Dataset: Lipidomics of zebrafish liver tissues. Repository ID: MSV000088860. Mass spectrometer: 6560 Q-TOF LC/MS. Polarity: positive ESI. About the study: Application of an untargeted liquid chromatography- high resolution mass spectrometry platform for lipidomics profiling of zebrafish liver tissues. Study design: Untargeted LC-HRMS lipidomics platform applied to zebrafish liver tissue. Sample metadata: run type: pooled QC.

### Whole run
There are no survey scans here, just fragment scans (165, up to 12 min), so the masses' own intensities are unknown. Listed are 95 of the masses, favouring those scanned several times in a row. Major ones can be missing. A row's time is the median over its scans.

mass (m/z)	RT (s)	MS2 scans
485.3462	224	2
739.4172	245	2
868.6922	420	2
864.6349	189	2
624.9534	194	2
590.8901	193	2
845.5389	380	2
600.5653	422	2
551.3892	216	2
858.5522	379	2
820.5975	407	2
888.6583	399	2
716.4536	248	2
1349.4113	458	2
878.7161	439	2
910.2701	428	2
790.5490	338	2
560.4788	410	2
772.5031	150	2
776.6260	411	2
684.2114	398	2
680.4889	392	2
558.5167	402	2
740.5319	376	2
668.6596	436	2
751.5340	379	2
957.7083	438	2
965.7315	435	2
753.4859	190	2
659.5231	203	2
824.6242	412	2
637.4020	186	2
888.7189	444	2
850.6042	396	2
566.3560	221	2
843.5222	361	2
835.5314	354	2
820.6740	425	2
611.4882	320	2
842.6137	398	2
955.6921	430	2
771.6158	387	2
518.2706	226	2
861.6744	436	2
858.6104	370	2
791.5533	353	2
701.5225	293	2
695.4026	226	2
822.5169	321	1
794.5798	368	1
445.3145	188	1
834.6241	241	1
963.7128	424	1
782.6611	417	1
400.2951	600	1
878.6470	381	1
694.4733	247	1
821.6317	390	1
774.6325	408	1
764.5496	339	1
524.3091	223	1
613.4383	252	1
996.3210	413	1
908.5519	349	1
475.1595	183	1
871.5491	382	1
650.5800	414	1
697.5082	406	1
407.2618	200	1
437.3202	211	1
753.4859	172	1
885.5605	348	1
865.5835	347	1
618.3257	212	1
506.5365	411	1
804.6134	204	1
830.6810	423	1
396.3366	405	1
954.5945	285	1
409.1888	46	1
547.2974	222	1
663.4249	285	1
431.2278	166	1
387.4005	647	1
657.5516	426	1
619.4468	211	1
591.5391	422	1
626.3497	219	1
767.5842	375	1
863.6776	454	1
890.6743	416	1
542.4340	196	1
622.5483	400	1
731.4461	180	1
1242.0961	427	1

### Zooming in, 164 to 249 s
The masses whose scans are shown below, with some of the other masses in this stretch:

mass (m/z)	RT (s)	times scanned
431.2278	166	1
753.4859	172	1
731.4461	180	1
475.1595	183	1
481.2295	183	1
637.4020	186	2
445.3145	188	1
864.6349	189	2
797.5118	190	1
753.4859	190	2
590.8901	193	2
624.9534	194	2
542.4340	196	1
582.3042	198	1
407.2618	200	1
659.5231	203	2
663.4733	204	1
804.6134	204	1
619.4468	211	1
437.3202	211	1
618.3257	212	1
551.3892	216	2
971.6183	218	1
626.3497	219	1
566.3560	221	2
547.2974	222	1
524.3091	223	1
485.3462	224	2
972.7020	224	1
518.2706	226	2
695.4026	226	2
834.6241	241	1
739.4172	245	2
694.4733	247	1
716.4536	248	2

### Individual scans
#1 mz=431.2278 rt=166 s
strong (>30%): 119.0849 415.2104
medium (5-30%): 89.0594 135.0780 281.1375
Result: Fragments with one fitting formula: 119.0849 C9H11+, 89.0594 C4H9O2+.

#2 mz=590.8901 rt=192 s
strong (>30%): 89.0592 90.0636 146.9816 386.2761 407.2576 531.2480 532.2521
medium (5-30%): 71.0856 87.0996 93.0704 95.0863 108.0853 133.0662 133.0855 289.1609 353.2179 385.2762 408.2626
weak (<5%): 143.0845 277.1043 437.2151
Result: Fragments with one fitting formula: 95.0863 C7H11+, 93.0704 C7H9+, 89.0592 C4H9O2+, 71.0856 C5H11+.

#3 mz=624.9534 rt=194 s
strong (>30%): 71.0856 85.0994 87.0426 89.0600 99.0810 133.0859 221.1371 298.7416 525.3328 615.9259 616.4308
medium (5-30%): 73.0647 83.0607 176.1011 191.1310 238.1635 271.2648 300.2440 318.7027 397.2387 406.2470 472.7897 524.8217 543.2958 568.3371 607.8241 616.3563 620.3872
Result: Fragments with one fitting formula: 99.0810 C6H11O+, 89.0600 C4H9O2+, 83.0607 C4H7N2+, 71.0856 C5H11+.

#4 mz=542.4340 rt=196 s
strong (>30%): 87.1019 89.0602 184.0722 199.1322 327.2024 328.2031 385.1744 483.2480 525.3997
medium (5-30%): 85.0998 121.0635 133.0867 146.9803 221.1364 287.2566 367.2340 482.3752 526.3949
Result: Fragments with one fitting formula: 133.0867 C6H13O3+, 89.0602 C4H9O2+.

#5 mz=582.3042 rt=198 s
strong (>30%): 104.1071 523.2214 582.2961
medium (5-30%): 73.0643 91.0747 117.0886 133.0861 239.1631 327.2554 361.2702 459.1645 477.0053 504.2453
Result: Fragments with one fitting formula: 104.1071 C5H14NO+, 91.0747 C4H11O2+.

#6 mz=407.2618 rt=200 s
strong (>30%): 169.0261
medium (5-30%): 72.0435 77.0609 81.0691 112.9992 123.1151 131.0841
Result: Ion C20H40O6P+, likely [M+H]+ of C20H39O6P; structure open.
Structure candidates, most likely first: CCCCCCCCCCCCCCCC(=O)OCC1COP(=O)(OC)O1 as [M+H]+ (in silico) (0.16); CCCCCCCCCCCCCCCC(=O)OCC(O)COP(=O)(O)OC as [M+H-H2O]+ (0.09); none of these (0.75)
Fragment ions: 81.0691 C6H9+; 112.9992 CH6O4P+; 169.0261 C4H10O5P+

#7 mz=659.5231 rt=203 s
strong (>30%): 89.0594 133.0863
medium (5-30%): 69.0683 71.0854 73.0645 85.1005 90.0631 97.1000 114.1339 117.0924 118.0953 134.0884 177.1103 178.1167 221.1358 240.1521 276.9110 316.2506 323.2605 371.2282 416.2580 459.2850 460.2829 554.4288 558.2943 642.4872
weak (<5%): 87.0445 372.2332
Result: Best ion formula, uncertain: C39H72NaO6+. The call may need more than this one scan.
Fragment ions: 71.0854 C5H11+; 73.0645 C4H9O+; 85.1005 C6H13+; 87.0445 C4H7O2+

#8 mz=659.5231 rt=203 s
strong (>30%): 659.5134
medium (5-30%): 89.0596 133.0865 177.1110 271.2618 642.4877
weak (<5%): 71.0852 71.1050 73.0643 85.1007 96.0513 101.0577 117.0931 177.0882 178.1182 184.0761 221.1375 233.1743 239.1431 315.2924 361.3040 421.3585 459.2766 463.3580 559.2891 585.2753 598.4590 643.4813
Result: Mass differences fit NH3 to 642.4877. Fragments with one fitting formula: 133.0865 C6H13O3+, 89.0596 C4H9O2+, 85.1007 C6H13+, 71.0852 C5H11+.

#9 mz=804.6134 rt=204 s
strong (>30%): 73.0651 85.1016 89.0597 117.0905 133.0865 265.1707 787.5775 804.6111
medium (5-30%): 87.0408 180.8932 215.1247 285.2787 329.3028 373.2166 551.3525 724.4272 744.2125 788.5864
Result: Mass differences fit NH3 to 787.5775. Fragments with one fitting formula: 133.0865 C6H13O3+, 89.0597 C4H9O2+, 85.1016 C6H13+, 73.0651 C4H9O+.

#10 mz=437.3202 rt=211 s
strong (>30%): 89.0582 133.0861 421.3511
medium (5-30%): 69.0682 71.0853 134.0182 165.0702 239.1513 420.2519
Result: Fragments with one fitting formula: 133.0861 C6H13O3+, 71.0853 C5H11+.

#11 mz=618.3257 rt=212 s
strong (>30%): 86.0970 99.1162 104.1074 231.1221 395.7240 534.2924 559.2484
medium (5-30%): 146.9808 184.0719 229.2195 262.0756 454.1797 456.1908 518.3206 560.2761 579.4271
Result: Mass differences fit C3H9N to 559.2484. Fragments with one fitting formula: 104.1074 C5H14NO+, 99.1162 C7H15+, 86.0970 C5H12N+.

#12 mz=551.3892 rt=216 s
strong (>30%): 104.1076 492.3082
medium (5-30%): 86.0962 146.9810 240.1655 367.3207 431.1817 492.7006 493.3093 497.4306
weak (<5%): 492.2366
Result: Fragments with one fitting formula: 104.1076 C5H14NO+, 86.0962 C5H12N+.

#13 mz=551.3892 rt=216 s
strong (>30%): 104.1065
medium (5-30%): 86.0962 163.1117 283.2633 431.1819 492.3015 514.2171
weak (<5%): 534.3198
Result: [M+NH4]+ of C34H47NO4; best candidate, uncertain: Celivarone, CCCCc1oc2ccc(C(=O)OC(C)C)cc2c1C(=O)c1ccc(CCCN(CCCC)CCCC)cc1.
Structure candidates for C34H47NO4 [M+NH4]+, most likely first: Celivarone, CCCCc1oc2ccc(C(=O)OC(C)C)cc2c1C(=O)c1ccc(CCCN(CCCC)CCCC)cc1 (0.53); none of these (0.47)
Fragment ions: 86.0962 C5H12N+; 104.1065 C5H14NO+; 163.1117 C11H15O+; 283.2633 C18H35O2+

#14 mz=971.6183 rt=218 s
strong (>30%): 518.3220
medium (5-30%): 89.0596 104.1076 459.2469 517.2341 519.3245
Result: Fragments with one fitting formula: 104.1076 C5H14NO+, 89.0596 C4H9O2+.

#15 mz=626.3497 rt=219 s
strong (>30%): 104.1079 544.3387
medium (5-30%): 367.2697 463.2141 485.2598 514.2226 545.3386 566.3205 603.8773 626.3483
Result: Ranked ion formulas (unconfirmed): C32H53NO9P+ 0.16. Fragments with one fitting formula: 104.1079 C5H14NO+.

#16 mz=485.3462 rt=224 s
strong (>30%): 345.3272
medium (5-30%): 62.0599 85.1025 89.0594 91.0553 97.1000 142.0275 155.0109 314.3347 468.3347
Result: Fragments with one fitting formula: 97.1000 C7H13+, 89.0594 C4H9O2+, 62.0599 C2H8NO+.

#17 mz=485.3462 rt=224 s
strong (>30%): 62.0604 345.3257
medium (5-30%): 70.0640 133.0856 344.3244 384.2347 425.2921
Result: Mass differences fit C2H8NO4P to 344.3244. Fragments with one fitting formula: 70.0640 C4H8N+, 62.0604 C2H8NO+.

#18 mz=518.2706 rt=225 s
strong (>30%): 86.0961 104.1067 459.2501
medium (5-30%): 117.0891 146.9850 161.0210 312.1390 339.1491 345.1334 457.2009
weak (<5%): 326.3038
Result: Fragments with one fitting formula: 104.1067 C5H14NO+, 86.0961 C5H12N+.

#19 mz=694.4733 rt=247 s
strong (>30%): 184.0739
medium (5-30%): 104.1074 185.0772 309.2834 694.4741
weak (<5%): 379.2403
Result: Best ion formula, uncertain: C35H69NO10P+.
Structure candidates for C35H69NO10P [M]+, most likely first: CCCCCCCCCCCC(=O)OC1C(COP(=O)(O)OCC[N+](C)(C)C)OC(OC)C1OC(=O)CCCCCCCCCCC (0.22); none of these (0.78)
Fragment ions: 104.1074 C5H14NO+; 184.0739 C5H15NO4P+

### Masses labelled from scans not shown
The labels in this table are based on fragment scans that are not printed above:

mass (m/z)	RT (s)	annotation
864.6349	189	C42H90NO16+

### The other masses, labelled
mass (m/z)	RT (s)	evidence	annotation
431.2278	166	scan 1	unassigned
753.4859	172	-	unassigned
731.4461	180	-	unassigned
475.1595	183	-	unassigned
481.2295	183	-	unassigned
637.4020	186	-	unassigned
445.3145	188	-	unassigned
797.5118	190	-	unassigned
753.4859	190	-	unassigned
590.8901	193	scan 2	unassigned
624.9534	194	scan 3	unassigned
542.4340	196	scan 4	unassigned
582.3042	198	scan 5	unassigned
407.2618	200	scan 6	probably C20H39O6P [M+H]+
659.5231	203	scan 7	tentatively C39H72NaO6+
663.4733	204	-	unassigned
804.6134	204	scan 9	unassigned
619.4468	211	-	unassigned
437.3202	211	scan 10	unassigned
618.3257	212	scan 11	unassigned
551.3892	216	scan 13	tentatively Celivarone, C34H47NO4 [M+NH4]+
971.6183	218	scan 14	unassigned
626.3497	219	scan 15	unassigned
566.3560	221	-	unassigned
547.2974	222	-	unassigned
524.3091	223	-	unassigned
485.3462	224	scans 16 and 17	unassigned
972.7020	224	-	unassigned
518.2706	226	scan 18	unassigned
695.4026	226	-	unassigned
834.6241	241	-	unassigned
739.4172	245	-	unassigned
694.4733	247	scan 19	tentatively C35H69NO10P+
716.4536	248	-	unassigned